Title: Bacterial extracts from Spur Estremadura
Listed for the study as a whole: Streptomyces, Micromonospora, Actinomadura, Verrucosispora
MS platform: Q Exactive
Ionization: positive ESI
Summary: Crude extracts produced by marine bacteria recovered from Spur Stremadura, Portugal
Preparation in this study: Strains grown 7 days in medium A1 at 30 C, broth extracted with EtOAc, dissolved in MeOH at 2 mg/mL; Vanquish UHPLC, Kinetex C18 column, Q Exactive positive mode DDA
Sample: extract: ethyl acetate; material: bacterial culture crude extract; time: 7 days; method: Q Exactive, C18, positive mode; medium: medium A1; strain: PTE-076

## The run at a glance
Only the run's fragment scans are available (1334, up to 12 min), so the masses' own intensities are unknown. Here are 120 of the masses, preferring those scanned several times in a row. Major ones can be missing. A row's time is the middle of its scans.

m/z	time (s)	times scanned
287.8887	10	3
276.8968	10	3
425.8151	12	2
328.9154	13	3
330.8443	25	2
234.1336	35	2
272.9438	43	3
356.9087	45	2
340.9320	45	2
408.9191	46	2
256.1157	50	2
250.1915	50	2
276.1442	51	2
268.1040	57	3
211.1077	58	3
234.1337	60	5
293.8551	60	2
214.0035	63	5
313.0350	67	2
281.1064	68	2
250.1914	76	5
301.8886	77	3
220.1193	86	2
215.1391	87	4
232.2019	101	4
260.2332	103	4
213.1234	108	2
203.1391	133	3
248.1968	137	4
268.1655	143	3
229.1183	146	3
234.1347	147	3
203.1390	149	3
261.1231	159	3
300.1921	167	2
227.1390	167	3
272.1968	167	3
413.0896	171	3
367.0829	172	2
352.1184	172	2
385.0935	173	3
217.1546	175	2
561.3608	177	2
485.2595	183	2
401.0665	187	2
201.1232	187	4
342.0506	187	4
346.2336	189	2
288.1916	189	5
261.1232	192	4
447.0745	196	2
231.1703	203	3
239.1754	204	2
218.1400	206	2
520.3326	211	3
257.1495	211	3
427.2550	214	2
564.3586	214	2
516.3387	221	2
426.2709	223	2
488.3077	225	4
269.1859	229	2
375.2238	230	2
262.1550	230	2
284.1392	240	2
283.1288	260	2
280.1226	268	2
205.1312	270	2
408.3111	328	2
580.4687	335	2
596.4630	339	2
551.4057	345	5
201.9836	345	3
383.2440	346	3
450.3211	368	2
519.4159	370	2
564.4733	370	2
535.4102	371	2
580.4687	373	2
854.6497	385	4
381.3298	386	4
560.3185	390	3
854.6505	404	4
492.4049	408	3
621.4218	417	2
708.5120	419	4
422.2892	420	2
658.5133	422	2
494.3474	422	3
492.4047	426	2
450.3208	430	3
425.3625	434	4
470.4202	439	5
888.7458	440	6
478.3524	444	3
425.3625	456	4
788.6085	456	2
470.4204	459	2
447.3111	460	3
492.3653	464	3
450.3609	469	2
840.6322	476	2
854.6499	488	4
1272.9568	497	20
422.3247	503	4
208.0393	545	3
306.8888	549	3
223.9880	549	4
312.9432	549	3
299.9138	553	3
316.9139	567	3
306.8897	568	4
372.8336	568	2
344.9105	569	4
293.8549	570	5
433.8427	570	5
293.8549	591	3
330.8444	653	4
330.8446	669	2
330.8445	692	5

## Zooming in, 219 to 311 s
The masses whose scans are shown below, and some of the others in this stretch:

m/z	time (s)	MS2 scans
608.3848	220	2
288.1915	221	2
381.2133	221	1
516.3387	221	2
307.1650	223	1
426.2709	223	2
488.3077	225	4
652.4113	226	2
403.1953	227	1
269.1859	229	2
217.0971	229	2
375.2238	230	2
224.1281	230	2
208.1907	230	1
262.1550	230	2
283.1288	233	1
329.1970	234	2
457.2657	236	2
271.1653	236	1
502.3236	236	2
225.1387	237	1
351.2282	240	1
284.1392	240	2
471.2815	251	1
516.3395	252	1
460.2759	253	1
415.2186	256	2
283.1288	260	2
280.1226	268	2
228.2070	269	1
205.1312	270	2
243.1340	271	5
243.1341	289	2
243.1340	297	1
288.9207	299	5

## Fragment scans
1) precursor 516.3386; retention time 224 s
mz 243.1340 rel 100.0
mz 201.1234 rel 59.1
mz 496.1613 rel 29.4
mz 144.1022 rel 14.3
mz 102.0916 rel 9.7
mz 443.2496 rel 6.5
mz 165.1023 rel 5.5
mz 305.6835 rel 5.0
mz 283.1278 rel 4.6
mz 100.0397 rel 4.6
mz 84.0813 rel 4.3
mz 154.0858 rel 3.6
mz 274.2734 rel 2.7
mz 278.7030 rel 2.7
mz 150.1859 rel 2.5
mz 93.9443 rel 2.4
Fragments with one fitting formula: 165.1023 C9H13N2O+, 144.1022 C7H14NO2+, 102.0916 C5H12NO+. Formula candidates: C24H46N5O7+, score 0.08.

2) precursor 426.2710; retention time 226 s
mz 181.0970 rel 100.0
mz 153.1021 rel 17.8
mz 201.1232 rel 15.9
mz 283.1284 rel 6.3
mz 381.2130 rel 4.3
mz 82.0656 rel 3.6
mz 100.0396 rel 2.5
Best ion formula, uncertain: C20H36N5O5+.
Peaks:
  381.2130 C18H29N4O5+ (C2H7N lost)
  283.1284 C13H19N2O5+
  201.1232 C9H17N2O3+
  181.0970 C9H13N2O2+
  153.1021 C8H13N2O+

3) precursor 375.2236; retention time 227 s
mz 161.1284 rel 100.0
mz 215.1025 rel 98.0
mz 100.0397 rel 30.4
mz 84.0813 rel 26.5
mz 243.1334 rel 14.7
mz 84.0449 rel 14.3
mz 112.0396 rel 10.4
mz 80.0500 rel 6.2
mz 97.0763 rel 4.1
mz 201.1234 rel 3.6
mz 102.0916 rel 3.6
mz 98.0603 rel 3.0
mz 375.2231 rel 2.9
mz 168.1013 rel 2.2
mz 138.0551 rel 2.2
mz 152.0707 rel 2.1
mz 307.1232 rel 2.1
Ion C16H31N4O6+, likely [M+H]+ of C16H30N4O6; structure open.
Peaks:
  375.2231 C16H31N4O6+ (precursor)
  243.1334 C11H19N2O4+
  215.1025 C9H15N2O4+
  161.1284 C7H17N2O2+
  112.0396 C5H6NO2+
  100.0397 C4H6NO2+
  97.0763 C5H9N2+
  84.0813 C5H10N+
  84.0449 C4H6NO+
  80.0500 C5H6N+

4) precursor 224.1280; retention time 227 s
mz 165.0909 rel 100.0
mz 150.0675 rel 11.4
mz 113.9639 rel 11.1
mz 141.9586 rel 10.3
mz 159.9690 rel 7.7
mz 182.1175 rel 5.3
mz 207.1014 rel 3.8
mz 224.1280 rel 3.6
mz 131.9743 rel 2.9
Tentative: N-acetyl homoveratrylamine (C12H17NO3, [M+H]+), COc1ccc(CCNC(C)=O)cc1OC, or a close isomer. Class: Organic acids and derivatives > Carboxylic acids and derivatives.
Peaks:
  224.1280 C12H18NO3+ (precursor)
  207.1014 C12H15O3+ (NH3 lost)
  182.1175 C10H16NO2+ (C2H2O lost)
  165.0909 C10H13O2+ (C2H5NO lost)
  150.0675 C9H10O2+•

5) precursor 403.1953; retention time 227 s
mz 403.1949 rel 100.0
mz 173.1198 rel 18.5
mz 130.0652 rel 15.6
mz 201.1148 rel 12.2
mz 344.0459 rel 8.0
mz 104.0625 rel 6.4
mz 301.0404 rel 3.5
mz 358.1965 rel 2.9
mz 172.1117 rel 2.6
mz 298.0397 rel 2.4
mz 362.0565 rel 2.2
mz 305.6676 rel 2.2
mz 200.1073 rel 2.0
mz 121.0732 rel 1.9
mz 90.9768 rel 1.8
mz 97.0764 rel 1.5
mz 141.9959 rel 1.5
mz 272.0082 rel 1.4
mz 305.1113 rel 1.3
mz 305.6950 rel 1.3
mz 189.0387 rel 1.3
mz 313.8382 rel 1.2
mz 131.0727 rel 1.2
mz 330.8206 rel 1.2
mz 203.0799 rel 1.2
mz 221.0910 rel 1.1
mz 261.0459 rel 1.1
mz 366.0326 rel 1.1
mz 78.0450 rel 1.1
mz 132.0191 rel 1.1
Fragments with one fitting formula: 172.1117 C12H14N+, 130.0652 C9H8N+, 97.0764 C5H9N2+. Often a marker: 130.0652 (indole methylene); isomers are possible.

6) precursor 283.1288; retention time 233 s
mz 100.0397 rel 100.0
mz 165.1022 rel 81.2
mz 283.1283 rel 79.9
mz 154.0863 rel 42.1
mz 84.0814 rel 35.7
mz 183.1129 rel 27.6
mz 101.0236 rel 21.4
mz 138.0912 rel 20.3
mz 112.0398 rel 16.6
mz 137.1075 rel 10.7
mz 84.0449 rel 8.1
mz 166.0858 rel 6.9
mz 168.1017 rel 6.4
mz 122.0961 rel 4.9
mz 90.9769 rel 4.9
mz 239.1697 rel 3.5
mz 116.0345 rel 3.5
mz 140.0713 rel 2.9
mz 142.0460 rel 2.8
Ion formula C13H19N2O5+; adduct and structure open.
Peaks:
  283.1283 C13H19N2O5+ (precursor)
  183.1129 C9H15N2O2+
  168.1017 C9H14NO2+
  166.0858 C9H12NO2+
  165.1022 C9H13N2O+
  154.0863 C8H12NO2+
  138.0912 C8H12NO+
  137.1075 C8H13N2+
  122.0961 C8H12N+
  112.0398 C5H6NO2+
  101.0236 C4H5O3+
  100.0397 C4H6NO2+
  84.0814 C5H10N+
  84.0449 C4H6NO+

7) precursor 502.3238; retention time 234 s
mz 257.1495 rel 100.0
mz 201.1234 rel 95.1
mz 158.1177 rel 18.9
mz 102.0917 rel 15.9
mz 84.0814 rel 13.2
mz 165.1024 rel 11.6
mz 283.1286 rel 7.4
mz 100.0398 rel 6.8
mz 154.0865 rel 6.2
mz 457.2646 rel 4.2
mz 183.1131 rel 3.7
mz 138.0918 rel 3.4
Ion C23H44N5O7+, likely [M+H]+ of C23H43N5O7; structure open. Class: Fatty Acyls.
Peaks:
  457.2646 C21H37N4O7+ (C2H7N lost)
  283.1286 C13H19N2O5+
  257.1495 C12H21N2O4+
  201.1234 C9H17N2O3+
  165.1024 C9H13N2O+
  158.1177 C8H16NO2+
  154.0865 C8H12NO2+
  102.0917 C5H12NO+
  100.0398 C4H6NO2+
  84.0814 C5H10N+

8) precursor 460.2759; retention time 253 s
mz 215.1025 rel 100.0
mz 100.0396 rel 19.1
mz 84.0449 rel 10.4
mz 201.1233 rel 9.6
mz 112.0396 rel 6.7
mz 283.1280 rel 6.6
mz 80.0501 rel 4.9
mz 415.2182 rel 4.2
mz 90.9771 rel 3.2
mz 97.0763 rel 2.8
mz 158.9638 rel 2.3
Fragments with one fitting formula: 112.0396 C5H6NO2+, 100.0396 C4H6NO2+, 84.0449 C4H6NO+.

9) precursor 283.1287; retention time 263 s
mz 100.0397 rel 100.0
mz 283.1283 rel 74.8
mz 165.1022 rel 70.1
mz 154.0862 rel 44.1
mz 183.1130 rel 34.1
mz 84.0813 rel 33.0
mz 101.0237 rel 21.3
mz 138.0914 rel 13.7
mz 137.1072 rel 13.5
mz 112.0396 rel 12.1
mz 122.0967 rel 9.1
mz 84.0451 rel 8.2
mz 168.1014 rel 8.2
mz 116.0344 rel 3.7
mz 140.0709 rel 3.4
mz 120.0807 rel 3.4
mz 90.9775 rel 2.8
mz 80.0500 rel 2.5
Ion formula C13H19N2O5+; adduct and structure open.
Peaks:
  283.1283 C13H19N2O5+ (precursor)
  183.1130 C9H15N2O2+
  168.1014 C9H14NO2+
  165.1022 C9H13N2O+
  154.0862 C8H12NO2+
  138.0914 C8H12NO+
  137.1072 C8H13N2+
  122.0967 C8H12N+
  112.0396 C5H6NO2+
  101.0237 C4H5O3+
  100.0397 C4H6NO2+
  84.0813 C5H10N+
  84.0451 C4H6NO+

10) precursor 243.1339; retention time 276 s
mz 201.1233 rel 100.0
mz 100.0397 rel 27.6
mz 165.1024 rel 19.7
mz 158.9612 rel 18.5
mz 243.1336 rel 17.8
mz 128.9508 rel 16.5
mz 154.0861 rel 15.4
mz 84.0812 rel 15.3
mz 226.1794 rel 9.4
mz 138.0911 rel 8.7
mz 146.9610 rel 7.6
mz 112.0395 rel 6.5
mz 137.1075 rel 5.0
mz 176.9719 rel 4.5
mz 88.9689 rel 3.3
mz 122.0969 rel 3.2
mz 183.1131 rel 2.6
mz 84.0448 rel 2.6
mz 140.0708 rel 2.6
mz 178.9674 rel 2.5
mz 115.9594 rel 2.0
Formula C11H18N2O4, ion [M+H]+. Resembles UNII-73HDP58ZFK (CC(=O)N(O)CCCCCN1C(=O)CCC1=O) but not peak for peak; possibly an isomer. The isomer CC(=O)N(O)CCCCCn1c(O)ccc1O fits about as well. (Organic acids and derivatives / Carboxylic acids and derivatives).
Peaks:
  243.1336 C11H19N2O4+ (precursor)
  201.1233 C9H17N2O3+ (C2H2O lost)
  183.1131 C9H15N2O2+ (C2H4O2 lost)
  165.1024 C9H13N2O+ (C2H6O3 lost)
  154.0861 C8H12NO2+ (C3H7NO2 lost)
  140.0708 C7H10NO2+
  138.0911 C8H12NO+
  137.1075 C8H13N2+
  122.0969 C8H12N+
  112.0395 C5H6NO2+
  100.0397 C4H6NO2+
  84.0812 C5H10N+

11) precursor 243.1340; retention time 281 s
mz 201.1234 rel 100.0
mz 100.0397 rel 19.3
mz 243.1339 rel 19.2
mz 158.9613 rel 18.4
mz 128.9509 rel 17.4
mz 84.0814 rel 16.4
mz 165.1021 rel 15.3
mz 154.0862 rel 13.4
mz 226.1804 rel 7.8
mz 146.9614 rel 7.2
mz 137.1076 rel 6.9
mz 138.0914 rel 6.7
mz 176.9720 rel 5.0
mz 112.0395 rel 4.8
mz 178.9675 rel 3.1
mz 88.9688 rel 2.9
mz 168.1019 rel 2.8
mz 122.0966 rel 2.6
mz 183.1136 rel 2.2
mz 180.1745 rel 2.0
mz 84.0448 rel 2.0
Formula C11H18N2O4, ion [M+H]+. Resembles UNII-73HDP58ZFK (C(CCCCN1C(=O)CCC1=O)N(O)C(C)=O) but not peak for peak; possibly an isomer. Ambiguous: CC(=O)N(O)CCCCCn1c(O)ccc1O fits too. Belongs to Carboxylic acids and derivatives.
Peaks:
  243.1339 C11H19N2O4+ (precursor)
  201.1234 C9H17N2O3+ (C2H2O lost)
  183.1136 C9H15N2O2+ (C2H4O2 lost)
  168.1019 C9H14NO2+ (C2H5NO2 lost)
  165.1021 C9H13N2O+ (C2H6O3 lost)
  154.0862 C8H12NO2+ (C3H7NO2 lost)
  138.0914 C8H12NO+
  137.1076 C8H13N2+
  122.0966 C8H12N+
  112.0395 C5H6NO2+
  100.0397 C4H6NO2+
  84.0814 C5H10N+

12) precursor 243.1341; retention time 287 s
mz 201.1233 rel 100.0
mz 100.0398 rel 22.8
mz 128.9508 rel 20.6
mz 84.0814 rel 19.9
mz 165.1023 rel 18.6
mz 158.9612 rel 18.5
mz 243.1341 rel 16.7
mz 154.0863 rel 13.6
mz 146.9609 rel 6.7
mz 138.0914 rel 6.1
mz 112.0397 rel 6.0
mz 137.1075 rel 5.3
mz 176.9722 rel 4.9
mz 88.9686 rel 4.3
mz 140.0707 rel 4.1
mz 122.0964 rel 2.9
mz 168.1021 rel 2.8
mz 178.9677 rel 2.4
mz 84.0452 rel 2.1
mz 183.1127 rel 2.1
Level 3: C11H18N2O4 | [M+H]+ | UNII-73HDP58ZFK or isomer | CC(=O)N(O)CCCCCN1C(=O)CCC1=O Could also be CC(=O)N(O)CCCCCn1c(O)ccc1O. (Carboxylic acids and derivatives).
Peaks:
  243.1341 C11H19N2O4+ (precursor)
  201.1233 C9H17N2O3+ (C2H2O lost)
  183.1127 C9H15N2O2+ (C2H4O2 lost)
  168.1021 C9H14NO2+ (C2H5NO2 lost)
  165.1023 C9H13N2O+ (C2H6O3 lost)
  154.0863 C8H12NO2+ (C3H7NO2 lost)
  140.0707 C7H10NO2+
  138.0914 C8H12NO+
  137.1075 C8H13N2+
  122.0964 C8H12N+
  112.0397 C5H6NO2+
  100.0398 C4H6NO2+
  84.0814 C5H10N+

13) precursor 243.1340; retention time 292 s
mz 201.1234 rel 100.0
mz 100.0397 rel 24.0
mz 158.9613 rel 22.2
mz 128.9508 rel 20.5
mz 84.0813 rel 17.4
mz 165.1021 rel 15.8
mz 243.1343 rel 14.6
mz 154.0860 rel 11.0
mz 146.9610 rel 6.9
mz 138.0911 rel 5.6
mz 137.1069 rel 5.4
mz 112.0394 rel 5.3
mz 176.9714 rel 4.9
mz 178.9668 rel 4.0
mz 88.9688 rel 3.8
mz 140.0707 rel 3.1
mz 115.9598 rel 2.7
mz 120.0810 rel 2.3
Formula C11H18N2O4, ion [M+H]+. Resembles UNII-73HDP58ZFK (CC(=O)N(O)CCCCCN1C(=O)CCC1=O) but not peak for peak; possibly an isomer. The isomer CC(=O)N(O)CCCCCn1c(O)ccc1O fits about as well. Belongs to Carboxylic acids and derivatives.
Peaks:
  243.1343 C11H19N2O4+ (precursor)
  201.1234 C9H17N2O3+ (C2H2O lost)
  165.1021 C9H13N2O+ (C2H6O3 lost)
  154.0860 C8H12NO2+ (C3H7NO2 lost)
  140.0707 C7H10NO2+
  138.0911 C8H12NO+
  137.1069 C8H13N2+
  112.0394 C5H6NO2+
  100.0397 C4H6NO2+
  84.0813 C5H10N+

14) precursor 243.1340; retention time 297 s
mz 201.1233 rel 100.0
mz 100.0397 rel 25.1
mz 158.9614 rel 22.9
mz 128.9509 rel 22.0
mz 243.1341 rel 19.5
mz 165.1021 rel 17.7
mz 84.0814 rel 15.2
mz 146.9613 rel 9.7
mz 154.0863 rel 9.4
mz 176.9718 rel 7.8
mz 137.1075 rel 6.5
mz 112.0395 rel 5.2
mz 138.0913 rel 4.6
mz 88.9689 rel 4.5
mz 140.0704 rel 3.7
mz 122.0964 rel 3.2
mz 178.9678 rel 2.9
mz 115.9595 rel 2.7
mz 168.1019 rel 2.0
C11H18N2O4, [M+H]+: UNII-73HDP58ZFK or an isomer (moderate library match). C(CCCN(O)C(C)=O)CN1C(=O)CCC1=O Alternative with the same formula: CC(=O)N(O)CCCCCn1c(O)ccc1O. (Carboxylic acids and derivatives).
Peaks:
  243.1341 C11H19N2O4+ (precursor)
  201.1233 C9H17N2O3+ (C2H2O lost)
  168.1019 C9H14NO2+ (C2H5NO2 lost)
  165.1021 C9H13N2O+ (C2H6O3 lost)
  154.0863 C8H12NO2+ (C3H7NO2 lost)
  140.0704 C7H10NO2+
  138.0913 C8H12NO+
  137.1075 C8H13N2+
  122.0964 C8H12N+
  112.0395 C5H6NO2+
  100.0397 C4H6NO2+
  84.0814 C5H10N+

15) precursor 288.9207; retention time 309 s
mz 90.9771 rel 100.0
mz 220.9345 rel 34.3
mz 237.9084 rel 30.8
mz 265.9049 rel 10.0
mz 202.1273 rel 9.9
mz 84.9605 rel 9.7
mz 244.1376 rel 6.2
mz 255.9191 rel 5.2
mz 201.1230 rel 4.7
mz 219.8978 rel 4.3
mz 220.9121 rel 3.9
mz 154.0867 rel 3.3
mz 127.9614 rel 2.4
Likely inorganic or metal-containing ion.

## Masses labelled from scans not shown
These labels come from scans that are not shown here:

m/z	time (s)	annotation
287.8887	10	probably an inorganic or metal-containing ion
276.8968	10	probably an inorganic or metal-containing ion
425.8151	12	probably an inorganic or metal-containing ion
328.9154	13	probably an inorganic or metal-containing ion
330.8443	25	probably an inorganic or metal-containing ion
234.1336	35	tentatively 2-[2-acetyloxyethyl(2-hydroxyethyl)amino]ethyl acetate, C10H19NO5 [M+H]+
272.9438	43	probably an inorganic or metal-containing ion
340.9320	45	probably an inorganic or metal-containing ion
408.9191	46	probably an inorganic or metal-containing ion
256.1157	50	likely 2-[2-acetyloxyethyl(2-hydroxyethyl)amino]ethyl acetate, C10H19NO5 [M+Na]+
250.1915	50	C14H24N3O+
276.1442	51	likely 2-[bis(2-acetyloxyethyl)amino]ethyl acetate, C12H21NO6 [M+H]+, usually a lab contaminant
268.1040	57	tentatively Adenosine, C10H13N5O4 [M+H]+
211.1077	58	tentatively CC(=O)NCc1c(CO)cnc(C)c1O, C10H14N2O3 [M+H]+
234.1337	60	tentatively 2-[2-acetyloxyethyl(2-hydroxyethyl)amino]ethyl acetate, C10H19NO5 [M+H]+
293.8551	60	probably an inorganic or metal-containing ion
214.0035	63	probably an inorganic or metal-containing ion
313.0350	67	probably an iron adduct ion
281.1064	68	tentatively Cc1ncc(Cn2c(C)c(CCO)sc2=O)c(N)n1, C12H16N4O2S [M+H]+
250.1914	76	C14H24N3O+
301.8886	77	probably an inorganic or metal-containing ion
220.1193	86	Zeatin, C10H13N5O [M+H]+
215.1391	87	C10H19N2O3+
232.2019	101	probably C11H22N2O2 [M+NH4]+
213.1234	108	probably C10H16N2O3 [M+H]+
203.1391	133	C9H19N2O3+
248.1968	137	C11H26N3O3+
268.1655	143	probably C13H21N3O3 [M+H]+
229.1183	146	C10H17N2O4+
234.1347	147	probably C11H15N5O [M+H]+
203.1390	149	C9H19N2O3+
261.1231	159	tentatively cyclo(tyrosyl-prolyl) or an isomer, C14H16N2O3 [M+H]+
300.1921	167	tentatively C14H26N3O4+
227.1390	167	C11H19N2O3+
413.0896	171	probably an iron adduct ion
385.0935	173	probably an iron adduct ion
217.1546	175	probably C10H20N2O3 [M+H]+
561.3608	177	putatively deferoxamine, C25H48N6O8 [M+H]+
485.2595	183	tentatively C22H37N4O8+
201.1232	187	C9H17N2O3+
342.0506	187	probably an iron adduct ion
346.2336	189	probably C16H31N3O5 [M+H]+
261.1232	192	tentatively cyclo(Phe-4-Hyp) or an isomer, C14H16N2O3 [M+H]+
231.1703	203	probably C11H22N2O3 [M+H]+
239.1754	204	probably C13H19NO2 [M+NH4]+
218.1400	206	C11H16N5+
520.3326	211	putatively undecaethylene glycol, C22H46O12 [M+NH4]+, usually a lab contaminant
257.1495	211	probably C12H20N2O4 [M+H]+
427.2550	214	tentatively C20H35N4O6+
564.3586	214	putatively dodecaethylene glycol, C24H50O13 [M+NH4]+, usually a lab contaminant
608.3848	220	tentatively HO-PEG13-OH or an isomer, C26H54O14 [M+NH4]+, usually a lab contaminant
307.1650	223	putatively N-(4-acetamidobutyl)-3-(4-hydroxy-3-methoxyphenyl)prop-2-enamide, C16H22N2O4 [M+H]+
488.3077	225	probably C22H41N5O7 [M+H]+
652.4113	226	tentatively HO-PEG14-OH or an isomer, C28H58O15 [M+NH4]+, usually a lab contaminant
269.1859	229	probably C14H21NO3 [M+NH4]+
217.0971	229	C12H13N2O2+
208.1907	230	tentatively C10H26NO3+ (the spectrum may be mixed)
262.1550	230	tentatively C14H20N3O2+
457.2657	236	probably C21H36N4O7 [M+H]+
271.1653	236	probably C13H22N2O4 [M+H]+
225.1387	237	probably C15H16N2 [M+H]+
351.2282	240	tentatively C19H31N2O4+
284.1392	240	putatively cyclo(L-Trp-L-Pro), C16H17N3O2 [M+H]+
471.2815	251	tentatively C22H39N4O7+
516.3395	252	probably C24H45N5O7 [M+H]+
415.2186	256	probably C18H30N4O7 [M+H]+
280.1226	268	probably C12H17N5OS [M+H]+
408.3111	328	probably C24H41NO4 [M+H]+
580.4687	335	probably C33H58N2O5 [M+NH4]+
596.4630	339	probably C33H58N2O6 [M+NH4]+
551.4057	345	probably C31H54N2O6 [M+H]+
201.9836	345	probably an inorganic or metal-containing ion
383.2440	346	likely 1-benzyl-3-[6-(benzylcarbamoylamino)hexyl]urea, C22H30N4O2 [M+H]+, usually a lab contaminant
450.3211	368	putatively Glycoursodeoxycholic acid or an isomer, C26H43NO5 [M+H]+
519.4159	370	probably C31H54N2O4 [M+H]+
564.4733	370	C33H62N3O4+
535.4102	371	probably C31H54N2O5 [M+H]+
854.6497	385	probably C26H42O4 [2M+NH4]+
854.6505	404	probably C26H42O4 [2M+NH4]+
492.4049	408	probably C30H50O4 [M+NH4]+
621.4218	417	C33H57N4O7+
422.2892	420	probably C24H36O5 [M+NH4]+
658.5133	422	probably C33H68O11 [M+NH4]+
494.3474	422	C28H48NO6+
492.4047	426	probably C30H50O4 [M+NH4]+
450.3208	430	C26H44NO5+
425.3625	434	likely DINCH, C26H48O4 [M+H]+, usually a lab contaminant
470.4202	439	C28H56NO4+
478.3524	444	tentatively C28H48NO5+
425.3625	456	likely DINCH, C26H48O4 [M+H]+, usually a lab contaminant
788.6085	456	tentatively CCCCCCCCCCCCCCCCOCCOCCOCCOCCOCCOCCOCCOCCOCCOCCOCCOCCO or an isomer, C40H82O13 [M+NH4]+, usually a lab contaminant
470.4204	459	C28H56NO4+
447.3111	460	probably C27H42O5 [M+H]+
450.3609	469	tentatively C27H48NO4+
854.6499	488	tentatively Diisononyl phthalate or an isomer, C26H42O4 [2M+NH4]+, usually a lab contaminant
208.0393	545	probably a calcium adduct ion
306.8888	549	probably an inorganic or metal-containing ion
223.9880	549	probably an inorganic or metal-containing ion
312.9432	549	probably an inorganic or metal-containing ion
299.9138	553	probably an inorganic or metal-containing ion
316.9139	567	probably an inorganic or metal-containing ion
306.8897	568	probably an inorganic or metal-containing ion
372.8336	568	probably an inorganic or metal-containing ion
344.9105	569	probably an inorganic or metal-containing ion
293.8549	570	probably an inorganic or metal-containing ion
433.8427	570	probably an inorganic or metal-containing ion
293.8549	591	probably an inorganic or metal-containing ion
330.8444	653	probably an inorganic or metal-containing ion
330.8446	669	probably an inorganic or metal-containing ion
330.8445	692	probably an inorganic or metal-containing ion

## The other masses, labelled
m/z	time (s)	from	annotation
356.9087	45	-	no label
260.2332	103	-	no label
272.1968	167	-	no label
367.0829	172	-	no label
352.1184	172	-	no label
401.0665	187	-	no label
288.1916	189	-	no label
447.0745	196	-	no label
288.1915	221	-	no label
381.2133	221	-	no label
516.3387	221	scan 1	no label
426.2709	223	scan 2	tentatively C20H36N5O5+
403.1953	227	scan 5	no label
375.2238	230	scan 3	probably C16H30N4O6 [M+H]+
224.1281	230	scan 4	tentatively N-acetyl homoveratrylamine or an isomer, C12H17NO3 [M+H]+
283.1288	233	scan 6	C13H19N2O5+
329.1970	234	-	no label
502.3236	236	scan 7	probably C23H43N5O7 [M+H]+
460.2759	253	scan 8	no label
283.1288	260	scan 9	C13H19N2O5+
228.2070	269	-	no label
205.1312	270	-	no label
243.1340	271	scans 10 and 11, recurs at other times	tentatively UNII-73HDP58ZFK or an isomer, C11H18N2O4 [M+H]+ (perhaps background, or a peak's tail)
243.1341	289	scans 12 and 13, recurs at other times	tentatively UNII-73HDP58ZFK or an isomer, C11H18N2O4 [M+H]+ (perhaps background, or a peak's tail)
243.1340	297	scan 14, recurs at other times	tentatively UNII-73HDP58ZFK or an isomer, C11H18N2O4 [M+H]+ (perhaps background, or a peak's tail)
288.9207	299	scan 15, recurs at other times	probably an inorganic or metal-containing ion (perhaps background, or a peak's tail)
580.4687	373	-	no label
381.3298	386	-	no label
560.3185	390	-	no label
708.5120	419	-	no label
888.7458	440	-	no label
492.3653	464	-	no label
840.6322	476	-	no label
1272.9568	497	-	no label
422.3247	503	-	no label